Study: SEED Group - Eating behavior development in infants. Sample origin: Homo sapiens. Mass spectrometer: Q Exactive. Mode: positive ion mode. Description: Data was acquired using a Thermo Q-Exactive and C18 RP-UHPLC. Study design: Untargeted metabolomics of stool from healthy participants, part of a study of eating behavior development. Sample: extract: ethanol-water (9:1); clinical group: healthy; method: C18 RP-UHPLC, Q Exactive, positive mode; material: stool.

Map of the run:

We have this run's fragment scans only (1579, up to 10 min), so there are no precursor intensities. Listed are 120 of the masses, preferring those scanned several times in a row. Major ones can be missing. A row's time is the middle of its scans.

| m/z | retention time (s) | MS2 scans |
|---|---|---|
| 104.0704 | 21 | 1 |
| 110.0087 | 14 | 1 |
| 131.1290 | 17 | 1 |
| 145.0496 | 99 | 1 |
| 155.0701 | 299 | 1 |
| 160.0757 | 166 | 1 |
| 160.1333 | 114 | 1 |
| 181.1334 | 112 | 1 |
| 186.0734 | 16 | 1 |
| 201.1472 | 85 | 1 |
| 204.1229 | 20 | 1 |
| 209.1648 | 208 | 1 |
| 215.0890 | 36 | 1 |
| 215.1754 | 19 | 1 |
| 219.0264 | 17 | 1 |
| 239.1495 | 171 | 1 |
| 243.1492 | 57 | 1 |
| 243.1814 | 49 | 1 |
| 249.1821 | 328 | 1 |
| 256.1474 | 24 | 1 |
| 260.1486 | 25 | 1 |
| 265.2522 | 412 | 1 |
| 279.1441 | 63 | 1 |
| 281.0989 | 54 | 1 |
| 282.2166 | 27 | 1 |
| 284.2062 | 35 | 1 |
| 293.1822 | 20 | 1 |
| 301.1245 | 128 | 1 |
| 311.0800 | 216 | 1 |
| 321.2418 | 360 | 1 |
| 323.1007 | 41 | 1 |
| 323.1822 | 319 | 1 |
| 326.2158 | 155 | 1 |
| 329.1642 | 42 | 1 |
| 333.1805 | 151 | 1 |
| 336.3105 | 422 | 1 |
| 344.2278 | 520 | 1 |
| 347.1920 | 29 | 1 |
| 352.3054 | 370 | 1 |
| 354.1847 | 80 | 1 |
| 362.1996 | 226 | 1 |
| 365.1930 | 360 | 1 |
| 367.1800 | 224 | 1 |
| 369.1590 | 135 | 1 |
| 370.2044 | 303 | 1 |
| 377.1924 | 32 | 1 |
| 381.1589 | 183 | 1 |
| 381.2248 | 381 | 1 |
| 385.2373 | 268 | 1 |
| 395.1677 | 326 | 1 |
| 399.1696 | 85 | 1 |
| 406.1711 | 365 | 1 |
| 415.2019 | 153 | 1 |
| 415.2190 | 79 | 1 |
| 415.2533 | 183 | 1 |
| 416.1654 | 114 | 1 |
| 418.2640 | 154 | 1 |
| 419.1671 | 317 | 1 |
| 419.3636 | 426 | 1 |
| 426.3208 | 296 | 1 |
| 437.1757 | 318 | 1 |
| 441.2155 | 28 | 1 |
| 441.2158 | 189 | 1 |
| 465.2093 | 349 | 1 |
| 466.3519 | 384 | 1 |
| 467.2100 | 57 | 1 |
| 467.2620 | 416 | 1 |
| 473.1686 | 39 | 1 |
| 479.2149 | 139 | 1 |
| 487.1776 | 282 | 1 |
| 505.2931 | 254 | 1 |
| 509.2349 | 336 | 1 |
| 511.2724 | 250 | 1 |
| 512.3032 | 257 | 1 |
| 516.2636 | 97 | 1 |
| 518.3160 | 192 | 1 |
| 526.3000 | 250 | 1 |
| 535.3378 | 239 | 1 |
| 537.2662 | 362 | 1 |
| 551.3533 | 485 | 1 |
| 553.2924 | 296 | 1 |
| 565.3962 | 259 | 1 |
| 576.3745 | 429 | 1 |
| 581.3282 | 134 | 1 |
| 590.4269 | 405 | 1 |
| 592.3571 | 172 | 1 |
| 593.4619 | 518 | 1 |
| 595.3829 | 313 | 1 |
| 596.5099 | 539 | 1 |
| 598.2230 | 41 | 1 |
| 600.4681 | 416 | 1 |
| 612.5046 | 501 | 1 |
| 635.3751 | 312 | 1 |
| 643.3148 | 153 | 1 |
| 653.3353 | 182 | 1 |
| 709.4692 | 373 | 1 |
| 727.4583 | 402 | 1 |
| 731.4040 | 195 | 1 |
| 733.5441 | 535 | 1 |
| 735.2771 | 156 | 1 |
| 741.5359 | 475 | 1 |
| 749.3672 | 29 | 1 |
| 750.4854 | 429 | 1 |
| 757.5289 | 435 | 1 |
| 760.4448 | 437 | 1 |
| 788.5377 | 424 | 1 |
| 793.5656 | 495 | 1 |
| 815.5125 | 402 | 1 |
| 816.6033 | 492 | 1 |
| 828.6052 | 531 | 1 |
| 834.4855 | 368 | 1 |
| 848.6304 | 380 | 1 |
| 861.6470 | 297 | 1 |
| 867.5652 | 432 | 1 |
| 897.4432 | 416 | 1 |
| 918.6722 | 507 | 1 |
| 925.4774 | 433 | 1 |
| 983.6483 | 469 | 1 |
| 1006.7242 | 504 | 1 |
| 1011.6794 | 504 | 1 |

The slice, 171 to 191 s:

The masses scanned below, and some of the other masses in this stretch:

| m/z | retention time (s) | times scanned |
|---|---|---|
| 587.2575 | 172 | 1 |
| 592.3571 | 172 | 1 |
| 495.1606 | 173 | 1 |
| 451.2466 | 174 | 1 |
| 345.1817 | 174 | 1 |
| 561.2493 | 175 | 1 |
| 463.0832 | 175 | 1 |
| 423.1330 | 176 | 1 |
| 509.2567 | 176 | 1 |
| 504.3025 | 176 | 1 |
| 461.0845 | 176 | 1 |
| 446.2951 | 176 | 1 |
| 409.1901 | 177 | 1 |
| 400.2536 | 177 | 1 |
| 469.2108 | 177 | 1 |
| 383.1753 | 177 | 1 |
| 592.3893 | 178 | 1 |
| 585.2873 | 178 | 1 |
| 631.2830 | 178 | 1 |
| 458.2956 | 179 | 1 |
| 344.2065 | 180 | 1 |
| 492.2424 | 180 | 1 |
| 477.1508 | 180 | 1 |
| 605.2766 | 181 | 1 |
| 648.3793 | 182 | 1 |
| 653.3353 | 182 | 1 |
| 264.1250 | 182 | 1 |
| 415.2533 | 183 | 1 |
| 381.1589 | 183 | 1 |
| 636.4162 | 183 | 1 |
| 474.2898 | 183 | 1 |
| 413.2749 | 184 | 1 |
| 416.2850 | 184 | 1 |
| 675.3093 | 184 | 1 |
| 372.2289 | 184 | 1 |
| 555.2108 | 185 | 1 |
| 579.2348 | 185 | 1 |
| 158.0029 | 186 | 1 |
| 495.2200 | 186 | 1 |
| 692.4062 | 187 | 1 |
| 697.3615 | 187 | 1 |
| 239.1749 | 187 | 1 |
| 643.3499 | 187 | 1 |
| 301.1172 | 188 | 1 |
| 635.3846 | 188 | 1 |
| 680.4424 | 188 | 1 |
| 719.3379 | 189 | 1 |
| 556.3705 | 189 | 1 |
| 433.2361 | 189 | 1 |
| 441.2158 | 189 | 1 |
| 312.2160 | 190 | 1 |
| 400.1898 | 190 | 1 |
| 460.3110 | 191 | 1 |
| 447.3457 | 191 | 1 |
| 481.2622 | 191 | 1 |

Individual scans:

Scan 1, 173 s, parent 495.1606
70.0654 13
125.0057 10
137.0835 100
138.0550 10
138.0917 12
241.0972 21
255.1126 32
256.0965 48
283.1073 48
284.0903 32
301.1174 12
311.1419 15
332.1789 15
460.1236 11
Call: Best ion formula, uncertain: C22H27N2O11+. This ion alone may not settle the call. (p = 0.54).
Fragment ions:
460.1236 C22H22NO10+
301.1174 C16H17N2O4+
284.0903 C13H16O7+•
283.1073 C16H15N2O3+
256.0965 C15H14NO3+
255.1126 C15H15N2O2+
241.0972 C14H13N2O2+
138.0917 C8H12NO+
138.0550 C7H8NO2+
137.0835 C8H11NO+•
70.0654 C4H8N+

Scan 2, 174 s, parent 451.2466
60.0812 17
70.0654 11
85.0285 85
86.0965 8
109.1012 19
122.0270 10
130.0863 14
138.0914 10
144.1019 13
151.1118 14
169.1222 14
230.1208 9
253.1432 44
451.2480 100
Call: Low-mass fragments fit 169.1222 C10H17O2+, 151.1118 C10H15O+, 144.1019 C7H14NO2+, 138.0914 C8H12NO+, 130.0863 C6H12NO2+, 109.1012 C8H13+, 86.0965 C5H12N+, 85.0285 C4H5O2+, 70.0654 C4H8N+, 60.0812 C3H10N+. Candidate ion formulas, none certain: C20H39N2O7S+, score 0.11.

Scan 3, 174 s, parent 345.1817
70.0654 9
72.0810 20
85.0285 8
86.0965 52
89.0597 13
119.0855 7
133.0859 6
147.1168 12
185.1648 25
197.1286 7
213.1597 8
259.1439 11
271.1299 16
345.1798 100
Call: Best ion formula, uncertain: C19H25N2O4+. This scan alone may not settle the call. (p = 0.73).
Fragment ions:
345.1798 precursor
259.1439 C15H19N2O2+
213.1597 C11H21N2O2+
197.1286 C10H17N2O2+
147.1168 C11H15+
119.0855 C9H11+
86.0965 C5H12N+
85.0285 C4H5O2+
72.0810 C4H10N+
70.0654 C4H8N+

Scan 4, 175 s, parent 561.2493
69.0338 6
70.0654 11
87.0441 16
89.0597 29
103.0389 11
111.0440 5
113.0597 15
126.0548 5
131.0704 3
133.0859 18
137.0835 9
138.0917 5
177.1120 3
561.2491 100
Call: Candidate ion formulas, none certain: C21H41N2O15+, score 0.81. Under C21H41N2O15+: assigned ions: 177.1120 C8H17O4+, 138.0917 C8H12NO+, 131.0704 C6H11O3+, 126.0548 C6H8NO2+, 113.0597 C6H9O2+, 111.0440 C6H7O2+, 103.0389 C4H7O3+, 89.0597 C4H9O2+, 87.0441 C4H7O2+, 70.0654 C4H8N+, 69.0338 C4H5O+.

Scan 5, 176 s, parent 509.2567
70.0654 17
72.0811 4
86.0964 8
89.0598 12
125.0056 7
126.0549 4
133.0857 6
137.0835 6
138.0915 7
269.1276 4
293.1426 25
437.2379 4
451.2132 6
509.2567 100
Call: Low-mass fragments fit 138.0915 C8H12NO+, 126.0549 C6H8NO2+, 89.0598 C4H9O2+, 86.0964 C5H12N+, 72.0811 C4H10N+, 70.0654 C4H8N+.

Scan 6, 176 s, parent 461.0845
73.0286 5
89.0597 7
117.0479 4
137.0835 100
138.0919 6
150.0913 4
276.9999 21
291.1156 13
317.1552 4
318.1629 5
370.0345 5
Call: Low-mass fragments fit 138.0919 C8H12NO+, 89.0597 C4H9O2+, 73.0286 C3H5O2+.

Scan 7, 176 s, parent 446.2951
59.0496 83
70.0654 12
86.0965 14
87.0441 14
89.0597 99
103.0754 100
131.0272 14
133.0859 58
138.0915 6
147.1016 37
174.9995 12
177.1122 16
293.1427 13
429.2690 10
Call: [M+NH4]+ of C19H40O10, probably nonaethylene glycol monomethyl ether, COCCOCCOCCOCCOCCOCCOCCOCCOCCO. (p = 0.73). Likely class: Organooxygen compounds.
Fragment ions:
429.2690 C19H41O10+
177.1122 C8H17O4+
147.1016 C7H15O3+
103.0754 C5H11O2+
89.0597 C4H9O2+
87.0441 C4H7O2+
59.0496 C3H7O+
Structure candidates for C19H40O10 [M+NH4]+, most likely first:
nonaethylene glycol monomethyl ether, COCCOCCOCCOCCOCCOCCOCCOCCOCCO, p=73%
none of these, p=27%

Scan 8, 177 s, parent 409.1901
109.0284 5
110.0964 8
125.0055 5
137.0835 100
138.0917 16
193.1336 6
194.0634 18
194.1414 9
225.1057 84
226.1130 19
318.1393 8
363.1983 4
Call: Best ion formula, uncertain: C19H29N4O4S+. (p = 0.55). Likely class: Benzene and substituted derivatives.
Fragment ions:
226.1130 C11H18N2OS+•
225.1057 C11H17N2OS+
194.0634 C10H12NOS+
193.1336 C11H17N2O+
138.0917 C8H12NO+
137.0835 C8H11NO+•
125.0055 C6H5OS+
110.0964 C7H12N+
109.0284 C6H5O2+

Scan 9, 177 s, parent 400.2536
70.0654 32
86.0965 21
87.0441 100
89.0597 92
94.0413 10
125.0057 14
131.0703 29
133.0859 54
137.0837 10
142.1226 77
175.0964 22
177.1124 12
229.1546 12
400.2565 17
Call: Best ion formula, uncertain: C17H38NO9+. (p = 0.59).
Fragment ions:
400.2565 precursor
177.1124 C8H17O4+
175.0964 C8H15O4+
131.0703 C6H11O3+
94.0413 C6H6O+•
89.0597 C4H9O2+
87.0441 C4H7O2+

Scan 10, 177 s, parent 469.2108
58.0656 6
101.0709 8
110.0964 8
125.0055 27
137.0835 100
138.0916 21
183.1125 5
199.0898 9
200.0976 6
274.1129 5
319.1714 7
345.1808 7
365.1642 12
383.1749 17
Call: Low-mass fragments fit 138.0916 C8H12NO+, 110.0964 C7H12N+, 101.0709 C4H9N2O+, 58.0656 C3H8N+. Candidate ion formulas, none certain: C21H33N4O6S+, score 0.08.

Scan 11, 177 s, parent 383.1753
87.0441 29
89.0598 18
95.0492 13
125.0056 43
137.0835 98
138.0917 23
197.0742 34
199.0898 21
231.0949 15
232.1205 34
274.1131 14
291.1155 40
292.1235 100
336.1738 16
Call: Low-mass fragments fit 138.0917 C8H12NO+, 95.0492 C6H7O+, 89.0598 C4H9O2+, 87.0441 C4H7O2+. Candidate ion formulas, none certain: C17H27N4O4S+, score 0.11.

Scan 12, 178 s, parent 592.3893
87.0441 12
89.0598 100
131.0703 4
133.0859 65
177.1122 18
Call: Ion C26H58NO13+, likely [M+NH4]+ of C26H54O13; structure open. (p = 0.77). Likely class: Organooxygen compounds.
Fragment ions:
177.1122 C8H17O4+
131.0703 C6H11O3+
89.0598 C4H9O2+
87.0441 C4H7O2+
Structure candidates for C26H54O13 [M+NH4]+, most likely first:
CCOCCOCCOCCOCCOCCOCCOCCOCCOCCOCCOCCOCCO, p=43%
OCCOCCOCCOCCOCCOCCCCOCCOCCOCCOCCOCCOCCO, p=5%
none of these, p=52%

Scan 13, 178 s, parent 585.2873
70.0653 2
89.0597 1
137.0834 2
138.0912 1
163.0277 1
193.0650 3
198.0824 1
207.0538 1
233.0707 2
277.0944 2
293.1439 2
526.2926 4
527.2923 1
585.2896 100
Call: Low-mass fragments fit 138.0912 C8H12NO+, 89.0597 C4H9O2+, 70.0653 C4H8N+.

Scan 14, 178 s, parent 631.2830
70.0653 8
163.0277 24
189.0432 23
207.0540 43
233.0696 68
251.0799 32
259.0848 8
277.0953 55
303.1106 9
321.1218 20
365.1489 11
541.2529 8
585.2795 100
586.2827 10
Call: Mass differences fit CH2O2 to 585.2795. Low-mass fragments fit 70.0653 C4H8N+.

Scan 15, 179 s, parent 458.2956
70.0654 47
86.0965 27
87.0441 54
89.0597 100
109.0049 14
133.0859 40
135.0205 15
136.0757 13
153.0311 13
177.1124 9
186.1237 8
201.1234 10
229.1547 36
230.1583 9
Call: Ion formula C20H44NO10+; adduct and structure open. This scan alone may not settle the call. (p = 0.96).
Fragment ions:
177.1124 C8H17O4+
89.0597 C4H9O2+
87.0441 C4H7O2+

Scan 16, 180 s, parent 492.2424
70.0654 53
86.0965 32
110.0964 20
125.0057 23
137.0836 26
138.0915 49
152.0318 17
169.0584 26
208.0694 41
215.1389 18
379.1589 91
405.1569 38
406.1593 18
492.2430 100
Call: Ion C23H34N5O7+, likely [M+H]+ of C23H33N5O7; structure open. This scan alone may not settle the call. (p = 0.77).
Fragment ions:
492.2430 precursor
215.1389 C10H19N2O3+
138.0915 C8H12NO+
137.0836 C8H11NO+•
110.0964 C7H12N+
86.0965 C5H12N+
70.0654 C4H8N+
Structure candidates for C23H33N5O7 [M+H]+, most likely first:
CC(C)C(NC(=O)C(N)CO)C(=O)NC(C(=O)NC(Cc1c[nH]c2ccccc12)C(=O)O)C(C)O (in silico), p=11%
none of these, p=89%

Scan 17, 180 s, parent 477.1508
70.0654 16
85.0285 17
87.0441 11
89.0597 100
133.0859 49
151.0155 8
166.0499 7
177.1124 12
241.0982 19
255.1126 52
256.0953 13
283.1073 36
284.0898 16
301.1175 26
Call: Ion C22H25N2O10+, likely [M+H]+ of C22H24N2O10; structure open. This scan alone may not settle the call. (p = 0.76).
Fragment ions:
301.1175 C16H17N2O4+
284.0898 C13H16O7+•
283.1073 C16H15N2O3+
256.0953 C12H16O6+•
255.1126 C15H15N2O2+
241.0982 C14H13N2O2+
177.1124 C8H17O4+
166.0499 C8H8NO3+
89.0597 C4H9O2+
87.0441 C4H7O2+
85.0285 C4H5O2+
70.0654 C4H8N+

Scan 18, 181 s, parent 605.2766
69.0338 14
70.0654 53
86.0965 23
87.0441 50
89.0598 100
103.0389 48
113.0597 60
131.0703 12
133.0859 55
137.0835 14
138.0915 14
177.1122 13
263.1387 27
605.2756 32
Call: Candidate ion formulas, none certain: C23H45N2O16+, score 0.61. Under C23H45N2O16+: fragment formulas: 263.1387 C14H19N2O3+, 177.1122 C8H17O4+, 138.0915 C8H12NO+, 131.0703 C6H11O3+, 113.0597 C6H9O2+, 103.0389 C4H7O3+, 89.0598 C4H9O2+, 87.0441 C4H7O2+, 86.0965 C5H12N+, 70.0654 C4H8N+, 69.0338 C4H5O+.

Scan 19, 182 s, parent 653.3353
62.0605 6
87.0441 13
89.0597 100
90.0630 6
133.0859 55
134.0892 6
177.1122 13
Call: Low-mass fragments fit 89.0597 C4H9O2+, 87.0441 C4H7O2+, 62.0605 C2H8NO+.

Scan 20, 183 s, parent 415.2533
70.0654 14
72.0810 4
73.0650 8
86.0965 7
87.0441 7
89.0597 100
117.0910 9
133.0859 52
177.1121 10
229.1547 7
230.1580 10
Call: Low-mass fragments fit 117.0910 C6H13O2+, 89.0597 C4H9O2+, 87.0441 C4H7O2+, 86.0965 C5H12N+, 73.0650 C4H9O+, 70.0654 C4H8N+.

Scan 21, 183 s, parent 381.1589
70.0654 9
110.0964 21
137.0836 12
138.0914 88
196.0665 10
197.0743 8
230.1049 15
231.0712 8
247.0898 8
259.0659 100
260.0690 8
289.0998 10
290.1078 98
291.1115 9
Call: Low-mass fragments fit 138.0914 C8H12NO+, 110.0964 C7H12N+, 70.0654 C4H8N+. Candidate ion formulas, none certain: C17H25N4O4S+, score 0.15.

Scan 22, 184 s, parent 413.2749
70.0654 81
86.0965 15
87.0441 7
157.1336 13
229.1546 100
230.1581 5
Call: Ion C20H37N4O5+, likely [M+H]+ of C20H36N4O5; structure open. (p = 0.98). Likely class: Polypeptides.
Fragment ions:
229.1546 C11H21N2O3+
157.1336 C8H17N2O+
87.0441 C4H7O2+
86.0965 C5H12N+
70.0654 C4H8N+

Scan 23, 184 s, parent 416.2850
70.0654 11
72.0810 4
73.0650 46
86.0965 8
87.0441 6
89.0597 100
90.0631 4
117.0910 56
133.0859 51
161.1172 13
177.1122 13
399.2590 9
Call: [M+NH4]+ of C18H38O9, probably 3,6,9,12,15,18,21,24-octaoxahexacosan-1-ol, CCOCCOCCOCCOCCOCCOCCOCCOCCO. (p = 0.74). Likely class: Organooxygen compounds.
Fragment ions:
399.2590 C18H39O9+
177.1122 C8H17O4+
161.1172 C8H17O3+
117.0910 C6H13O2+
89.0597 C4H9O2+
87.0441 C4H7O2+
73.0650 C4H9O+
Structure candidates for C18H38O9 [M+NH4]+, most likely first:
3,6,9,12,15,18,21,24-octaoxahexacosan-1-ol, CCOCCOCCOCCOCCOCCOCCOCCOCCO, p=74%
none of these, p=26%

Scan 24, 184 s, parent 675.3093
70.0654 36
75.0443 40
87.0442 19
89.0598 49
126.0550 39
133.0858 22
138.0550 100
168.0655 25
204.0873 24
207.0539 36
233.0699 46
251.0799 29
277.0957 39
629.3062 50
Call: Mass differences fit CH2O2 to 629.3062. Low-mass fragments fit 168.0655 C8H10NO3+, 138.0550 C7H8NO2+, 126.0550 C6H8NO2+, 89.0598 C4H9O2+, 87.0442 C4H7O2+, 75.0443 C3H7O2+, 70.0654 C4H8N+.

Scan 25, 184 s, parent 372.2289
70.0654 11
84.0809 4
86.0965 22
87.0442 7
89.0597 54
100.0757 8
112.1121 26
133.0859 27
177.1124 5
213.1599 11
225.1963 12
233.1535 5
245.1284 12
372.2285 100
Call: Low-mass fragments fit 112.1121 C7H14N+, 100.0757 C5H10NO+, 89.0597 C4H9O2+, 87.0442 C4H7O2+, 86.0965 C5H12N+, 84.0809 C5H10N+, 70.0654 C4H8N+.

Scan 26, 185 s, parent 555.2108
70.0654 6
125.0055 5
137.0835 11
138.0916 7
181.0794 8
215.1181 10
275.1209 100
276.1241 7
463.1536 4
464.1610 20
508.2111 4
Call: Low-mass fragments fit 138.0916 C8H12NO+, 70.0654 C4H8N+.

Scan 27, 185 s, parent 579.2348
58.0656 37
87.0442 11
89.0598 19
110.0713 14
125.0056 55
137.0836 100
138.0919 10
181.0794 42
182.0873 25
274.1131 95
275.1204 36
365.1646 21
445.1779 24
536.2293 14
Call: Mass differences fit HNCO to 536.2293. Low-mass fragments fit 138.0919 C8H12NO+, 110.0713 C5H8N3+, 89.0598 C4H9O2+, 87.0442 C4H7O2+, 58.0656 C3H8N+.

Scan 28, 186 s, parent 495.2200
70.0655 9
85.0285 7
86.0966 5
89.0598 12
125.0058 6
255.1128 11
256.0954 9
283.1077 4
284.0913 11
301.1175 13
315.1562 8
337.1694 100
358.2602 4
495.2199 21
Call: Best ion formula, uncertain: C20H40KO11+. This ion alone may not settle the call.

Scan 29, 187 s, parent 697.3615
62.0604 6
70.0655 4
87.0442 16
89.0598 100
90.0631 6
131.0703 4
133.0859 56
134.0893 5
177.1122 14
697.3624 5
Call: Best ion formula, uncertain: C32H57O16+. This scan alone may not settle the call. (p = 0.69).
Fragment ions:
697.3624 precursor
177.1122 C8H17O4+
131.0703 C6H11O3+
89.0598 C4H9O2+
87.0442 C4H7O2+

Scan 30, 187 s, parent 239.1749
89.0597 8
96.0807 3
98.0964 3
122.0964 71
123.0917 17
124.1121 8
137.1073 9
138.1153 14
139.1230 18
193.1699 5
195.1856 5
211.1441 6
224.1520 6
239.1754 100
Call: Ion C13H23N2O2+, likely [M+H]+ of C13H22N2O2; structure open. (p = 0.87). Likely class: Carboxylic acids and derivatives.
Fragment ions:
239.1754 precursor
211.1441 C11H19N2O2+
195.1856 C12H23N2+
193.1699 C12H21N2+
139.1230 C8H15N2+
137.1073 C8H13N2+
124.1121 C8H14N+
123.0917 C7H11N2+
122.0964 C8H12N+
98.0964 C6H12N+
96.0807 C6H10N+

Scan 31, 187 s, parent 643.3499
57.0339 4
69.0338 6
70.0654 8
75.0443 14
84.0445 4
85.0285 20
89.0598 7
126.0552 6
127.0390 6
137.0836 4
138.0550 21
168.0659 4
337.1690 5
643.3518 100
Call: Low-mass fragments fit 168.0659 C8H10NO3+, 138.0550 C7H8NO2+, 127.0390 C6H7O3+, 126.0552 C6H8NO2+, 89.0598 C4H9O2+, 85.0285 C4H5O2+, 84.0445 C4H6NO+, 75.0443 C3H7O2+, 70.0654 C4H8N+, 69.0338 C4H5O+, 57.0339 C3H5O+.

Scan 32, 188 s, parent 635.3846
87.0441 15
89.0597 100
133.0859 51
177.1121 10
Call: [M+H]+ of C28H58O15, probably HO-PEG14-OH, OCCOCCOCCOCCOCCOCCOCCOCCOCCOCCOCCOCCOCCOCCO. (p = 0.83). Likely class: Organooxygen compounds.
Fragment ions:
177.1121 C8H17O4+
89.0597 C4H9O2+
87.0441 C4H7O2+
Structure candidates for C28H58O15 [M+H]+, most likely first:
HO-PEG14-OH, OCCOCCOCCOCCOCCOCCOCCOCCOCCOCCOCCOCCOCCOCCO, p=83%
none of these, p=17%

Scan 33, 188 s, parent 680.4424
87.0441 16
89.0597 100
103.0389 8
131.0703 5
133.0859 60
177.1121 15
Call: Ion C30H66NO15+, likely [M+NH4]+ of C30H62O15; structure open. (p = 0.87). Likely class: Organooxygen compounds.
Fragment ions:
177.1121 C8H17O4+
131.0703 C6H11O3+
103.0389 C4H7O3+
89.0597 C4H9O2+
87.0441 C4H7O2+
Structure candidates for C30H62O15 [M+NH4]+, most likely first:
CCOCCOCCOCCOCCOCCOCCOCCOCCOCCOCCOCCOCCOCCOCCO, p=43%
OCCOCCOCCOCCOCCOCCOCCCCOCCOCCOCCOCCOCCOCCOCCO, p=17%
none of these, p=40%

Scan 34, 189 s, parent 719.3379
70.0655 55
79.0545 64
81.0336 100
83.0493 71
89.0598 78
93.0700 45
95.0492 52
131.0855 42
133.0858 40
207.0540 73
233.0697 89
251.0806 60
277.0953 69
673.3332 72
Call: Mass differences fit CH2O2 to 673.3332. Low-mass fragments fit 131.0855 C10H11+, 95.0492 C6H7O+, 93.0700 C7H9+, 89.0598 C4H9O2+, 83.0493 C5H7O+, 81.0336 C5H5O+, 79.0545 C6H7+, 70.0655 C4H8N+.

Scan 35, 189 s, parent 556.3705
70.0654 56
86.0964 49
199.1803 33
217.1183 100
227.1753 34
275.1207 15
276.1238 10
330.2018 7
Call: Ion C27H50N5O7+, likely [M+H]+ of C27H49N5O7; structure open. (p = 0.95). Likely class: Polypeptides.
Fragment ions:
330.2018 C15H28N3O5+
227.1753 C12H23N2O2+
217.1183 C9H17N2O4+
199.1803 C11H23N2O+
86.0964 C5H12N+
70.0654 C4H8N+

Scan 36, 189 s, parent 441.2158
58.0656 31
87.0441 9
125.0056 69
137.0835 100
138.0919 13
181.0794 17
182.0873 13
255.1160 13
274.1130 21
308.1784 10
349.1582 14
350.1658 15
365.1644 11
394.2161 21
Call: Low-mass fragments fit 138.0919 C8H12NO+, 87.0441 C4H7O2+, 58.0656 C3H8N+. Candidate ion formulas, none certain: C20H33N4O5S+, score 0.13.

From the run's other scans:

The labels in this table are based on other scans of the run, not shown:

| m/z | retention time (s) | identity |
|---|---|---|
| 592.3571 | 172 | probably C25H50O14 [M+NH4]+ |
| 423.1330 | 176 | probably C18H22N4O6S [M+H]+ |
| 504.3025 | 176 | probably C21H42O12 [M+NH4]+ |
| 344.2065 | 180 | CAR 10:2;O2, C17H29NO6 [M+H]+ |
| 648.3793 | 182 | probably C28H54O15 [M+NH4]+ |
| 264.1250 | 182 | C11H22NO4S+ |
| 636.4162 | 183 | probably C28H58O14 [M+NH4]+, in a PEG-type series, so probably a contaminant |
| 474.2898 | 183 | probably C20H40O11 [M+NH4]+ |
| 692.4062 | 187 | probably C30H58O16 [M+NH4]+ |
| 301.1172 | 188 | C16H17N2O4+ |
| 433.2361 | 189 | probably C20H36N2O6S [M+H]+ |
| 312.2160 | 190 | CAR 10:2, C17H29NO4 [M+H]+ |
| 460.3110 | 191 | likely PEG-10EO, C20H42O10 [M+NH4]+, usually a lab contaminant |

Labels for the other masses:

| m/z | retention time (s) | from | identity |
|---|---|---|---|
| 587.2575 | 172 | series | likely a PEG-type polymer or detergent, one of a series 44.026 Da apart in neutral mass |
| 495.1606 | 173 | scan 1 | tentatively C22H27N2O11+ |
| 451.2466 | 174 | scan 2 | unassigned |
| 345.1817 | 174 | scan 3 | tentatively C19H25N2O4+ |
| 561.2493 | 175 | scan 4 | unassigned |
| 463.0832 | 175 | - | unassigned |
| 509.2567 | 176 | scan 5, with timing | probably [M+Na]+ of the molecule that gives 504.3025 (C21H42O12) |
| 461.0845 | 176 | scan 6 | unassigned |
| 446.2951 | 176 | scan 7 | likely nonaethylene glycol monomethyl ether, C19H40O10 [M+NH4]+, usually a lab contaminant |
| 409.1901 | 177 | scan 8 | tentatively C19H29N4O4S+ |
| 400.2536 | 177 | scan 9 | tentatively C17H38NO9+ |
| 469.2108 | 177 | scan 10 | unassigned |
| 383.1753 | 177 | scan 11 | unassigned |
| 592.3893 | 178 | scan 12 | probably C26H54O13 [M+NH4]+, in a PEG-type series, so probably a contaminant |
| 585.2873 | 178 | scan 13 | unassigned |
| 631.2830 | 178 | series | likely a PEG-type polymer or detergent, one of a series 44.026 Da apart in neutral mass |
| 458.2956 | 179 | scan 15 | probably C20H44NO10+ |
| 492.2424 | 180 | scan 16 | probably C23H33N5O7 [M+H]+ |
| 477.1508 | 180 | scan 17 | probably C22H24N2O10 [M+H]+ |
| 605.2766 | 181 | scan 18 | unassigned |
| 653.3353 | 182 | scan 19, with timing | probably [M+Na]+ of the molecule that gives 648.3793 (C28H54O15) |
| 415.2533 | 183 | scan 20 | unassigned |
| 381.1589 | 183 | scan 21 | unassigned |
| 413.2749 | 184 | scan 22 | probably C20H36N4O5 [M+H]+ |
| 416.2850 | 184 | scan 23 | likely 3,6,9,12,15,18,21,24-octaoxahexacosan-1-ol, C18H38O9 [M+NH4]+, usually a lab contaminant |
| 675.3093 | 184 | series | likely a PEG-type polymer or detergent, one of a series 44.026 Da apart in neutral mass |
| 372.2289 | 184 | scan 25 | unassigned |
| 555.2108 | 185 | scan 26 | unassigned |
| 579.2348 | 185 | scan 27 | unassigned |
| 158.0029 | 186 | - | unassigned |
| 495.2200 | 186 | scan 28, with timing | probably [M+K]+ of the molecule that gives 474.2898 (C20H40O11) |
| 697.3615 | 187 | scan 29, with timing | tentatively C32H57O16+, though it may just be [M+Na]+ of the molecule that gives 692.4062 (C30H58O16) |
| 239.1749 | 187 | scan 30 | probably C13H22N2O2 [M+H]+ |
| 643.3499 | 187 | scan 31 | unassigned |
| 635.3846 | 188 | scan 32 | likely HO-PEG14-OH, C28H58O15 [M+H]+, usually a lab contaminant |
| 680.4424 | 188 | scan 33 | probably C30H62O15 [M+NH4]+, in a PEG-type series, so probably a contaminant |
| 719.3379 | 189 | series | likely a PEG-type polymer or detergent, one of a series 44.026 Da apart in neutral mass |
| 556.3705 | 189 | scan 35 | probably C27H49N5O7 [M+H]+ |
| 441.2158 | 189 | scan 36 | unassigned |
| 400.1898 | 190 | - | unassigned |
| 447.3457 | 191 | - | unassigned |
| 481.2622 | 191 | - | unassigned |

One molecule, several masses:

- At 176 s, 2 masses probably come from one molecule, C21H42O12: 504.3025 [M+NH4]+ and 509.2567 [M+Na]+.
- At 182 s, 2 masses probably come from one molecule, C28H54O15: 648.3793 [M+NH4]+ and 653.3353 [M+Na]+.
- At 183 s, 2 masses probably come from one molecule, C20H40O11: 474.2898 [M+NH4]+ and 495.2200 [M+K]+.